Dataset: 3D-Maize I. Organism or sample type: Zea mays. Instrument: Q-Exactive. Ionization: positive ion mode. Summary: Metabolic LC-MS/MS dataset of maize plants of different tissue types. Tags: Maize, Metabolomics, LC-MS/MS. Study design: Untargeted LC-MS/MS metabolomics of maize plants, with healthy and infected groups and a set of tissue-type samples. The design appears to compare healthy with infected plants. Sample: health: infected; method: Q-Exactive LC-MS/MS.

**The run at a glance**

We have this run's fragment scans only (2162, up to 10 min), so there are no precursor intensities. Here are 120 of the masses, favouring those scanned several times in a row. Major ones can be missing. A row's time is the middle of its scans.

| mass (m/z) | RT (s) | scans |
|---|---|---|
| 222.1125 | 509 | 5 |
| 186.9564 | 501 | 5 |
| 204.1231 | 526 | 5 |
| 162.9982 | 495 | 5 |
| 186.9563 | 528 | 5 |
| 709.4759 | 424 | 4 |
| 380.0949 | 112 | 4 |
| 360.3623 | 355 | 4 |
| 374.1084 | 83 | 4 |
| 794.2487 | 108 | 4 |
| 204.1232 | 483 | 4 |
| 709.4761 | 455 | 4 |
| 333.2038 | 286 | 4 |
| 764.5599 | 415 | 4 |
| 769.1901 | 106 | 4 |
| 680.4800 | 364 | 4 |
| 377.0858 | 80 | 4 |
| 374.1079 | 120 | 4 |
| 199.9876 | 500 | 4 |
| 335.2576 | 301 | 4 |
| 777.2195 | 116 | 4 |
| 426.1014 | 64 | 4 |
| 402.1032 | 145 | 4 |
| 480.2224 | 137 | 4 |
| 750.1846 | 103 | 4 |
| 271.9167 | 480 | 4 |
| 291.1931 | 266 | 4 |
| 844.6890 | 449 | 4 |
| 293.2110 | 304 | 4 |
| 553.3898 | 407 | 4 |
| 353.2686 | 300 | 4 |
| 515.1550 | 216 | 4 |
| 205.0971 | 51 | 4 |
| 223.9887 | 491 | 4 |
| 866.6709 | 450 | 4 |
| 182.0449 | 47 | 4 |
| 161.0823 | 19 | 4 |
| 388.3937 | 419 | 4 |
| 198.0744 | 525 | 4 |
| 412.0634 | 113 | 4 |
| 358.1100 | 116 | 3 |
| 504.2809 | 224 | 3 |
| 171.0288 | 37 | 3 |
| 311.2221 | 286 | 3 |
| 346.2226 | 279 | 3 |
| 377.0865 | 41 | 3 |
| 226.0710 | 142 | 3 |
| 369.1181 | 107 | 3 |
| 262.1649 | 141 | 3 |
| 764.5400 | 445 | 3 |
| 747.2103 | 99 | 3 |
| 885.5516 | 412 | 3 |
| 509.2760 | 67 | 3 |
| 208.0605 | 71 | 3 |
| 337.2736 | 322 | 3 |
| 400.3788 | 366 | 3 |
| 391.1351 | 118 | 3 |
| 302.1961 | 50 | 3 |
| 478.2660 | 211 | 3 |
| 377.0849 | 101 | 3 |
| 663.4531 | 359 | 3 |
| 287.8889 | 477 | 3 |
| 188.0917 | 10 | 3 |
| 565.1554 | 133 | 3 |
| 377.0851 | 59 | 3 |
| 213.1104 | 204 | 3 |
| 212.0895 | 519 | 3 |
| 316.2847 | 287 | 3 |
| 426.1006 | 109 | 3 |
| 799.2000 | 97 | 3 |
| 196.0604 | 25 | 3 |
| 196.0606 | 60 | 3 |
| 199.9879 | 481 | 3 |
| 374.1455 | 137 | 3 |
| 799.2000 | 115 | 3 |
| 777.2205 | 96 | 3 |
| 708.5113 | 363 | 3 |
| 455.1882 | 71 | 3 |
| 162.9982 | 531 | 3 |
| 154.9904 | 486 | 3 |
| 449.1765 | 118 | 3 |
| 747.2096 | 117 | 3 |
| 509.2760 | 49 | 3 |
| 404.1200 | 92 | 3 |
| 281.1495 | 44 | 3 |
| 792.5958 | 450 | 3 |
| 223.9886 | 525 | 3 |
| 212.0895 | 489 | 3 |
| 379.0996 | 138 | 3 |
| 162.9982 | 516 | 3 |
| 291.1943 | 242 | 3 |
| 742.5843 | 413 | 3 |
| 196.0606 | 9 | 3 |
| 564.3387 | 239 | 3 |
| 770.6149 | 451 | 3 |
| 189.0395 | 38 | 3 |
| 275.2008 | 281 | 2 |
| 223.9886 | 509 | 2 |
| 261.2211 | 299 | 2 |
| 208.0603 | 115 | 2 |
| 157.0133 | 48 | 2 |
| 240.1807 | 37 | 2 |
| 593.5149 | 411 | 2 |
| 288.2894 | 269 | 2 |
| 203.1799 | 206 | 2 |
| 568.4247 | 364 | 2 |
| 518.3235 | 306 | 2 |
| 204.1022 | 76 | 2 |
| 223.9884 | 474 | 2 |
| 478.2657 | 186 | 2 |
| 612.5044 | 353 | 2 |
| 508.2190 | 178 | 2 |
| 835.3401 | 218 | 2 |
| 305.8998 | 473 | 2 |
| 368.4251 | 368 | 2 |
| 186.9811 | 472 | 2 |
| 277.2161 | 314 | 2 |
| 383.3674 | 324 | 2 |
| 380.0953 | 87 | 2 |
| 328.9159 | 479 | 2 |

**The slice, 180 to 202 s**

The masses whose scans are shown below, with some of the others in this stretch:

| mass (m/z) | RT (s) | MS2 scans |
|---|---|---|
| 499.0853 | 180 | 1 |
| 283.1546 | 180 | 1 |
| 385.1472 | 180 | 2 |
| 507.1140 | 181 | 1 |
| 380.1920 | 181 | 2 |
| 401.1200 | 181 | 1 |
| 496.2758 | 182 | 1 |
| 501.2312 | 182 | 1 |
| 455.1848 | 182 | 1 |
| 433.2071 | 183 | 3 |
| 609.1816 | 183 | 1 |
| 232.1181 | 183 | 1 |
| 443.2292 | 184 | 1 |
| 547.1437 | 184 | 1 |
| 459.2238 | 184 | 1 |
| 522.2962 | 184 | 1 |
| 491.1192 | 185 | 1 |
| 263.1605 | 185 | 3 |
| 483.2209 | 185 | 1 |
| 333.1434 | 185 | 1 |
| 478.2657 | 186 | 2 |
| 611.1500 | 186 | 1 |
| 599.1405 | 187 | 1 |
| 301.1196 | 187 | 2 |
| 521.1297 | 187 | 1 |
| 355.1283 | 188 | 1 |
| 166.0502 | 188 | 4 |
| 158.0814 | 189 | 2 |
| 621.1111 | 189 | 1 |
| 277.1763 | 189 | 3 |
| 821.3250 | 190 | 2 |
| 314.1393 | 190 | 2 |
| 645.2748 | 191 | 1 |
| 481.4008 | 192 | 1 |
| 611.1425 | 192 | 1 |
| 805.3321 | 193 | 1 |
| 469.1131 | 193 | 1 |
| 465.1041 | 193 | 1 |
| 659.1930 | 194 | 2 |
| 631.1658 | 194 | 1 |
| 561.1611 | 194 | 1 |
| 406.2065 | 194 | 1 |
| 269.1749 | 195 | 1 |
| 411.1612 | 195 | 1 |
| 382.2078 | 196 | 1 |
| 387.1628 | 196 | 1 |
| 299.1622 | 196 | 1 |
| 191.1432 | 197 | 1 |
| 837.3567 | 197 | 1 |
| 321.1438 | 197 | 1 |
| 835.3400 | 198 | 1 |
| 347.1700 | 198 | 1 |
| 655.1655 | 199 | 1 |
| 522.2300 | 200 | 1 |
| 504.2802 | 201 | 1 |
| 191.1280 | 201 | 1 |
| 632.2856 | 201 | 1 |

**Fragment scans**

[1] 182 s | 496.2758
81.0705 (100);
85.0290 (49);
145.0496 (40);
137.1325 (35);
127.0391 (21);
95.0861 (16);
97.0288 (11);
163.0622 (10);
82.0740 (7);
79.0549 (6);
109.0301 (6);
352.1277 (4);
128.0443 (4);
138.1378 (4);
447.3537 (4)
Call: Tentatively Jasminoside N, CC(C)=CCCC(C)=CCOC1OC(COC2OC(CO)C(O)C(O)C2O)C(O)C(O)C1O or a related isomer (C22H38O11, [M+NH4]+). (p = 0.51). Class: Prenol lipids.
Possible structures for C22H38O11 [M+NH4]+ (probability):
  Jasminoside N, CC(C)=CCCC(C)=CCOC1OC(COC2OC(CO)C(O)C(O)C2O)C(O)C(O)C1O (12%)
  C=CC(C)(CCC=C(C)C)OC1OC(CO)C(OC2OC(CO)C(O)C(O)C2O)C(O)C1O (9%)
  CC(C)=CCCC(C)=CCOC1OC(CO)C(OC2OC(CO)C(O)C(O)C2O)C(O)C1O (6%)
  C=CC(C)(CCC=C(C)C)OC1OC(COC2OC(CO)C(O)C(O)C2O)C(O)C(O)C1O (in silico) (3%)
  other (70%)

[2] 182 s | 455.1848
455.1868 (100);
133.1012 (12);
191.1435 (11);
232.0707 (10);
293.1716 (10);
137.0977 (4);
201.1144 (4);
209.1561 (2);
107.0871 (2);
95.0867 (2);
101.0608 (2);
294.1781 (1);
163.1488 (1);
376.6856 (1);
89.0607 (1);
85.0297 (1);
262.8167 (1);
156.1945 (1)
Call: Fragments with one fitting formula: 163.1488 C12H19+, 133.1012 C10H13+.

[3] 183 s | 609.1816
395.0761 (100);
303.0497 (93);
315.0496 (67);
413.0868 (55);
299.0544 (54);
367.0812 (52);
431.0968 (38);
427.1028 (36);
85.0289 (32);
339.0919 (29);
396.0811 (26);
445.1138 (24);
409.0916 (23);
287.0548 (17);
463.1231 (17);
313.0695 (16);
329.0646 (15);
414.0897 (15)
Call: Losses from the precursor: C6H10O4 to 463.1231. The ion is C28H33O15+. (p = 0.99) Class: Flavonoids.

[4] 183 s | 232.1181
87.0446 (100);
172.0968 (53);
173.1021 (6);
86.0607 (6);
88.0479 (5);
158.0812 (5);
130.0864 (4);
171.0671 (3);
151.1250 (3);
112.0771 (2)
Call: Losses from the precursor: C2H4O2 to 172.0968. Tentatively 2-[acetyl(2-acetyloxyethyl)amino]ethyl acetate, CC(=O)OCCN(CCOC(C)=O)C(C)=O (C10H17NO5, [M+H]+). (p = 0.52). Class: Carboxylic acids and derivatives.
Possible structures for C10H17NO5 [M+H]+ (probability):
  2-[acetyl(2-acetyloxyethyl)amino]ethyl acetate, CC(=O)OCCN(CCOC(C)=O)C(C)=O (52%)
  other (48%)

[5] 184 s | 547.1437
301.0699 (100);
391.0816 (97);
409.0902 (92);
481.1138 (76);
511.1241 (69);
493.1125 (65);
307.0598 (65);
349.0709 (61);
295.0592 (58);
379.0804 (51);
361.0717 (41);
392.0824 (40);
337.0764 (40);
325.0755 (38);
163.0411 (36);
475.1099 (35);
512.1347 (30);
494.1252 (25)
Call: Losses from the precursor: 2 H2O to 511.1241, 3 H2O to 493.1125. The ion is C26H27O13+.

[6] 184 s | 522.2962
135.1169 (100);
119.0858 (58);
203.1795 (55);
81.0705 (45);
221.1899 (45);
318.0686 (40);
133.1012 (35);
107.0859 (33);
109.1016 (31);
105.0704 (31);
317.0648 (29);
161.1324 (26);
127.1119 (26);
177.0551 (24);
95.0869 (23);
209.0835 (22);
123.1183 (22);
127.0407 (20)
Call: Fragments with one fitting formula: 135.1169 C10H15+, 133.1012 C10H13+, 119.0858 C9H11+, 107.0859 C8H11+, 81.0705 C6H9+. Formula candidates: C30H40N3O5+, score 0.29.

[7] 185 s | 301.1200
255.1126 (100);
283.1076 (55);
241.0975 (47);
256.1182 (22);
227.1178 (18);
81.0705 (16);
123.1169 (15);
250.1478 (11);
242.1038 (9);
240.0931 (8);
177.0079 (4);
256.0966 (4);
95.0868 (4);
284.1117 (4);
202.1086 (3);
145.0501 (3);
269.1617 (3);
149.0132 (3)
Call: Fragments with one fitting formula: 123.1169 C9H15+, 81.0705 C6H9+.

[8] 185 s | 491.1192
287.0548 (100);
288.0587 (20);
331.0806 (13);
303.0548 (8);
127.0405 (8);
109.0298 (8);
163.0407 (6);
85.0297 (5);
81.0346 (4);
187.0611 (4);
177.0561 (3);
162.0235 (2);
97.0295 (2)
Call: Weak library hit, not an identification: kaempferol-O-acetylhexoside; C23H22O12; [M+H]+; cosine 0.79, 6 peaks.

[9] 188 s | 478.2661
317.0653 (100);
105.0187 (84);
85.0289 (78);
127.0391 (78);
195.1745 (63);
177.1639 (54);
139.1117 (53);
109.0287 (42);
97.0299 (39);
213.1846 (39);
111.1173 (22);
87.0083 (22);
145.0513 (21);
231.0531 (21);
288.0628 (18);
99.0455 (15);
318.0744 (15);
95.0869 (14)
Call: Best ion formula, uncertain: C22H40NO10+. (p = 0.75)

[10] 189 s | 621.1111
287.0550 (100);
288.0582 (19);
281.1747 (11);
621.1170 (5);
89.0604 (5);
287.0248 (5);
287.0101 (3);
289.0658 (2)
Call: C27H25O17+; most likely C27H25O17 as [M]+. No structure assigned. (p = 0.80). Class: Flavonoids.
Possible structures for C27H25O17 [M]+ (probability):
  Cyanidin 3-(3'',6''-dimalonylglucoside), O=C(O)CC(=O)OCC1OC(Oc2cc3c(O)cc(O)cc3[o+]c2-c2ccc(O)c(O)c2)C(O)C(OC(=O)CC(=O)O)C1O (9%)
  O=C(O)CC(=O)OC1OC(CO)C(Oc2cc3c(O)cc(O)cc3[o+]c2-c2ccc(O)c(O)c2)C(O)C1OC(=O)CC(=O)O (7%)
  other (84%)

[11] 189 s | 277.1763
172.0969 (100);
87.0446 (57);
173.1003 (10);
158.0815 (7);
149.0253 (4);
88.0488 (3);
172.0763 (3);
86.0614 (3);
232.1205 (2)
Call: Best ion formula, uncertain: C12H25N2O5+. (p = 0.90)

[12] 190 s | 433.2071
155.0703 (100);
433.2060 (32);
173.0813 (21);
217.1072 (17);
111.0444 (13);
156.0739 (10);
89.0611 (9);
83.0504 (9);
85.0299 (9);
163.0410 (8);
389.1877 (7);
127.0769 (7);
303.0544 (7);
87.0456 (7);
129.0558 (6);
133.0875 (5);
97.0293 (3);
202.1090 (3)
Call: C20H33O10+; most likely C20H32O10 as [M+H]+. No structure assigned. A better scan would help confirm this. (p = 0.71).
Possible structures for C20H32O10 [M+H]+ (probability):
  1,4,7,14,17,20-hexaoxacyclohexacosane-8,13,21,26-tetrone, O=C1CCCCC(=O)OCCOCCOC(=O)CCCCC(=O)OCCOCCO1 (21%)
  other (79%)

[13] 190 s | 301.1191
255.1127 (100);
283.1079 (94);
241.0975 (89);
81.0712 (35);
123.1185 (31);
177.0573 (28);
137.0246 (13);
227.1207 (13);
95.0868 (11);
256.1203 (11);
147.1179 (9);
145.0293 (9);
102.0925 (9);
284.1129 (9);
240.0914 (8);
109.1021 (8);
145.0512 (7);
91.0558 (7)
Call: Losses from the precursor: H2O to 283.1079, C2H4O2 to 241.0975. Formula candidates: C16H17N2O4+, score 0.89. Top candidate: [M+H]+ of C16H16N2O4.

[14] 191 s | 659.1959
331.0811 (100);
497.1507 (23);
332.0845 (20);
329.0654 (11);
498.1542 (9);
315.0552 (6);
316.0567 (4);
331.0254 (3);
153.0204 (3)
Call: Formula candidates: C30H36NaO15+, score 0.19.

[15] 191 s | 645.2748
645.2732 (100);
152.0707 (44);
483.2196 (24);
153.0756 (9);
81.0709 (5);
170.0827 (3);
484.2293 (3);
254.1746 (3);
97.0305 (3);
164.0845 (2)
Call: Best ion formula, uncertain: C28H46NaO15+. A better scan would help confirm this.

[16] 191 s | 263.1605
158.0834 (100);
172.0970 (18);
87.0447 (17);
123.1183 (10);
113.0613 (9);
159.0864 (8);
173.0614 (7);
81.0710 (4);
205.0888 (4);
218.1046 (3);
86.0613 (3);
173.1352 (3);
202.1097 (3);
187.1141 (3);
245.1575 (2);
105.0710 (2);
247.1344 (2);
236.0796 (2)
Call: Losses from the precursor: C3H9NO2 to 172.0970. Best ion formula, uncertain: C11H23N2O5+. This ion alone may not settle the call. (p = 0.50)

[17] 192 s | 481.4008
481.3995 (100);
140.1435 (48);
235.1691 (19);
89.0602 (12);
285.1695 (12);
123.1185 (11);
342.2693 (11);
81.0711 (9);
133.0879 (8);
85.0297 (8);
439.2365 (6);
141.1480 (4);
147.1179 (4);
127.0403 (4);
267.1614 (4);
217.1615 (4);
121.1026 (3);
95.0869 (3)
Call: [M+H]+ of C28H52N2O4; probably Bis(2,2,6,6-tetramethyl-4-piperidyl)sebacate, CC1(C)CC(OC(=O)CCCCCCCCC(=O)OC2CC(C)(C)NC(C)(C)C2)CC(C)(C)N1 or a near isomer. (p = 0.71). Class: Fatty Acyls.
Possible structures for C28H52N2O4 [M+H]+ (probability):
  Bis(2,2,6,6-tetramethyl-4-piperidyl)sebacate, CC1(C)CC(OC(=O)CCCCCCCCC(=O)OC2CC(C)(C)NC(C)(C)C2)CC(C)(C)N1 (14%)
  CC1(C)CC(OC(=O)C(CCCCCCCC(=O)O)C2CC(C)(C)NC(C)(C)C2)CC(C)(C)N1 (3%)
  other (83%)

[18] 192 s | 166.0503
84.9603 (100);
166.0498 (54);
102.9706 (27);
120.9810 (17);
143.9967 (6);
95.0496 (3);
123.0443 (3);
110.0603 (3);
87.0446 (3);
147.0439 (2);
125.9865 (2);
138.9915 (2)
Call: Reads as calcium adduct ion (CaC2H12N3O3+). (p = 0.59)

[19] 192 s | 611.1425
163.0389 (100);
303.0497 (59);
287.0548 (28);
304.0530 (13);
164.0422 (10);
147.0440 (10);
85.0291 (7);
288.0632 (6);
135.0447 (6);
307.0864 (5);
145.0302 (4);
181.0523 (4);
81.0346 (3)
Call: Tentatively 6''-O-Caffeoylastragalin, O=C(C=Cc1ccc(O)c(O)c1)OCC1OC(Oc2c(-c3ccc(O)cc3)oc3cc(O)cc(O)c3c2=O)C(O)C(O)C1O or a related isomer (C30H26O14, [M+H]+). (p = 0.52). Class: Flavonoids.
Possible structures for C30H26O14 [M+H]+ (probability):
  6''-O-Caffeoylastragalin, O=C(C=Cc1ccc(O)c(O)c1)OCC1OC(Oc2c(-c3ccc(O)cc3)oc3cc(O)cc(O)c3c2=O)C(O)C(O)C1O (34%)
  O=C(C=Cc1ccc(O)c(O)c1)OCC1OC(Oc2cc3c(O)cc(=O)cc-3oc2-c2ccc(O)c(O)c2)C(O)C(O)C1O (5%)
  other (61%)

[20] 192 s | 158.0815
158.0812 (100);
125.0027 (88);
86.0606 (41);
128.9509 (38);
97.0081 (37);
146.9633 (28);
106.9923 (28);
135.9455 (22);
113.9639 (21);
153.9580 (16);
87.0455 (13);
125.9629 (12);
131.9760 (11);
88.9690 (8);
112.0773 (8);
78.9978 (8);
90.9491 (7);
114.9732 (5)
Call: The ion is C7H12NO3+. This ion alone may not settle the call. Some main peaks are unassigned, so the spectrum may be mixed.

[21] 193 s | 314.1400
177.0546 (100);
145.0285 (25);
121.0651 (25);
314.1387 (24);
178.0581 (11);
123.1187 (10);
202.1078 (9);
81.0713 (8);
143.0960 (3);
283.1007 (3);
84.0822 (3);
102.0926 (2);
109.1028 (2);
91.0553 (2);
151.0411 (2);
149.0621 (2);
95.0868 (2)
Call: Best ion formula, uncertain: C18H20NO4+. A better scan would help confirm this. (p = 0.76)

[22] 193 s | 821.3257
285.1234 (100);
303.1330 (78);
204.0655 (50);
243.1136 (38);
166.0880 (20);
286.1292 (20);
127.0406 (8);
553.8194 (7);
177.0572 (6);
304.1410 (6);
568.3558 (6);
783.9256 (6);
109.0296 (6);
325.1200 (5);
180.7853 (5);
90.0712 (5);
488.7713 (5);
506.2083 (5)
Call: C41H49N4O14+; most likely C41H48N4O14 as [M+H]+. No structure assigned. (p = 0.90). Class: Tetrapyrroles and derivatives. A better scan would help confirm this.
Possible structures (probability):
  COC(=O)C1C(=O)c2c([nH]c(Cc3[nH]c(C=O)c(C)c3CCOC3OC(CO)C(O)C(O)C3O)c2C)C1c1[nH]c(C=C2NC(=O)C(C3CO3)=C2C)c(C)c1CCC(=O)O as [M+H]+ (in silico) (8%)
  Ep-PxB-2, COC(=O)C1C(=O)c2c([nH]c(Cc3[nH]c(C=O)c(C)c3CCOC3OC(CO)C(O)C(O)C3O)c2C)C1c1[nH]c(C=C2NC(=O)C(C(O)CO)=C2C)c(C)c1CCC(=O)O as [M+H-H2O]+ (3%)
  other (89%)

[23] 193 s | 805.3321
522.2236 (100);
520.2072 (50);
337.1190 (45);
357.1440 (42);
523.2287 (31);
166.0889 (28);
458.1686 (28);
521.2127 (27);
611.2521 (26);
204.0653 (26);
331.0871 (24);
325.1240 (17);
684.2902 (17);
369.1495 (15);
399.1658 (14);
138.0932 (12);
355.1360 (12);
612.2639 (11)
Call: C41H49N4O13+; most likely C41H48N4O13 as [M+H]+. No structure assigned. A better scan would help confirm this. (p = 0.78)

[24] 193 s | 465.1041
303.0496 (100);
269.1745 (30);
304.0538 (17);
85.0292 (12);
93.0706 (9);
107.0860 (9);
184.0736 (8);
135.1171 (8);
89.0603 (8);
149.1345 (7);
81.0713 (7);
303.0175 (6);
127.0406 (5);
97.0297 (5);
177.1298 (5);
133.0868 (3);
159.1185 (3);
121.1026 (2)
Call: Fragments with one fitting formula: 135.1171 C10H15+, 107.0860 C8H11+, 93.0706 C7H9+, 89.0603 C4H9O2+, 85.0292 C4H5O2+. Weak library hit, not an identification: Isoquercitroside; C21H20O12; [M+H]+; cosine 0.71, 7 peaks.

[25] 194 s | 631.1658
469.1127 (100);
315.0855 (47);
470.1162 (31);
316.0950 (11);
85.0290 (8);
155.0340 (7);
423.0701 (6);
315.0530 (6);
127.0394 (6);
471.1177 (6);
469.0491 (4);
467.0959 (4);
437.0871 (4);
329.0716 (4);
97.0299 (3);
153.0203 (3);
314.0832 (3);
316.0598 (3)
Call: Losses from the precursor: C6H10O5 to 469.1127. Best ion formula, uncertain: C30H31O15+. (p = 0.67)

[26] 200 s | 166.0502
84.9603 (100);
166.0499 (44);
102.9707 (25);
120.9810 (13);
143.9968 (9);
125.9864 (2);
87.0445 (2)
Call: Reads as calcium adduct ion (CaC2H12N3O3+). (p = 0.59)

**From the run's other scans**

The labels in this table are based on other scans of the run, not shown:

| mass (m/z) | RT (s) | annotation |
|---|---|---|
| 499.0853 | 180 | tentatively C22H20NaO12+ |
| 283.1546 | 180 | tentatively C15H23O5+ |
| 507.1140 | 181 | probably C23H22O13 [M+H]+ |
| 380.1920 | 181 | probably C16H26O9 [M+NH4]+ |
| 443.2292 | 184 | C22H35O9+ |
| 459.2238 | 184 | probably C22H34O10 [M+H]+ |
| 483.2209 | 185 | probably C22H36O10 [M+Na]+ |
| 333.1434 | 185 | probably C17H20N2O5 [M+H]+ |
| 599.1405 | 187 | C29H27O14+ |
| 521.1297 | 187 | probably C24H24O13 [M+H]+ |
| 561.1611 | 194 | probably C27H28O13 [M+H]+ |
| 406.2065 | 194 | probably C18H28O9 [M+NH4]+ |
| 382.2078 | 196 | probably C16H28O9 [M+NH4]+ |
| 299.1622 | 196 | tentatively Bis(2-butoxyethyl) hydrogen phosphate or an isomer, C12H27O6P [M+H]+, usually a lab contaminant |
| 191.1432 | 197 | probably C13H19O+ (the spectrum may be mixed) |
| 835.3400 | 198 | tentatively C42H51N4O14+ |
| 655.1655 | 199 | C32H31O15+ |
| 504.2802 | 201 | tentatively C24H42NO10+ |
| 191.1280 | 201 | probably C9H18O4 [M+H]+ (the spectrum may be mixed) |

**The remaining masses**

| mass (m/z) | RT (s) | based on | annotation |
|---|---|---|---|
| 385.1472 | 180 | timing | probably [M+Na]+ of the molecule that gives 380.1920 (C16H26O9) |
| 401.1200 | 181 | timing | probably [M+K]+ of the molecule that gives 380.1920 (C16H26O9) |
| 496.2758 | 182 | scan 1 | tentatively Jasminoside N or an isomer, C22H38O11 [M+NH4]+ |
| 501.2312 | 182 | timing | probably [M+Na]+ of the molecule that gives 496.2758 (tentatively Jasminoside N or an isomer) |
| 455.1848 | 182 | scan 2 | unassigned |
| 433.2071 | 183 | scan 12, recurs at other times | probably C20H32O10 [M+H]+ (perhaps background, or a peak's tail) |
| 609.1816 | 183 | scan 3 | C28H33O15+ |
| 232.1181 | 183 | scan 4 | tentatively 2-[acetyl(2-acetyloxyethyl)amino]ethyl acetate, C10H17NO5 [M+H]+, usually a lab contaminant |
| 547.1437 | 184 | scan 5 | probably C26H27O13+ |
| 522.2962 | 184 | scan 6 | unassigned |
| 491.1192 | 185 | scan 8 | unassigned |
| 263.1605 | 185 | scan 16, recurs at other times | tentatively C11H23N2O5+ (perhaps background, or a peak's tail) |
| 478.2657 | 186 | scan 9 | tentatively C22H40NO10+ |
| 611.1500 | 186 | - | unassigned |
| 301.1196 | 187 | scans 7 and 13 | unassigned |
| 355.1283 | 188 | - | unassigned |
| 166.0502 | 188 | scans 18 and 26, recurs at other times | probably a calcium adduct ion (perhaps background, or a peak's tail) |
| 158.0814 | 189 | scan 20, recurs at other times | probably C7H12NO3+ (the spectrum may be mixed) (perhaps background, or a peak's tail) |
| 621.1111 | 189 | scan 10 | probably C27H25O17 [M]+ |
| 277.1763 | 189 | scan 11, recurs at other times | tentatively C12H25N2O5+ (perhaps background, or a peak's tail) |
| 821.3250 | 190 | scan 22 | probably C41H48N4O14 [M+H]+ |
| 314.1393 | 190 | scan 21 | tentatively C18H20NO4+ |
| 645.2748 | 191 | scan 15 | tentatively C28H46NaO15+ |
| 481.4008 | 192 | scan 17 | likely Bis(2,2,6,6-tetramethyl-4-piperidyl)sebacate or an isomer, C28H52N2O4 [M+H]+, usually a lab contaminant |
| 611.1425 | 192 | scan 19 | tentatively 6''-O-Caffeoylastragalin or an isomer, C30H26O14 [M+H]+ |
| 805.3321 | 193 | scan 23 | probably C41H48N4O13 [M+H]+ |
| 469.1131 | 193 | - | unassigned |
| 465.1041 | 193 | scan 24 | unassigned |
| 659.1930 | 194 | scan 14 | unassigned |
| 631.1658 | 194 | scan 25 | tentatively C30H31O15+ |
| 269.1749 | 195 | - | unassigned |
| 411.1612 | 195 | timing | probably [M+Na]+ of the molecule that gives 406.2065 (C18H28O9) |
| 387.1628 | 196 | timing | probably [M+Na]+ of the molecule that gives 382.2078 (C16H28O9) |
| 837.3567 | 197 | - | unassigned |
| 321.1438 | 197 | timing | probably [M+Na]+ of the molecule that gives 299.1622 (tentatively Bis(2-butoxyethyl) hydrogen phosphate or an isomer), usually a lab contaminant |
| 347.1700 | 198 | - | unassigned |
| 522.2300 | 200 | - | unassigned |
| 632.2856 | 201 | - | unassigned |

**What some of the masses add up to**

- At 181 s, 3 masses probably come from one molecule, C16H26O9: 380.1920 [M+NH4]+, 385.1472 [M+Na]+ and 401.1200 [M+K]+.
- At 182 s, 2 masses probably come from one molecule, tentatively Jasminoside N or an isomer (C22H38O11): 496.2758 [M+NH4]+ and 501.2312 [M+Na]+.
- At 194 s, 2 masses probably come from one molecule, C18H28O9: 406.2065 [M+NH4]+ and 411.1612 [M+Na]+.
- At 196 s, 2 masses probably come from one molecule, C16H28O9: 382.2078 [M+NH4]+ and 387.1628 [M+Na]+.
- At 196 s, 2 masses probably come from one molecule, tentatively Bis(2-butoxyethyl) hydrogen phosphate or an isomer (C12H27O6P), usually a lab contaminant: 299.1622 [M+H]+ and 321.1438 [M+Na]+.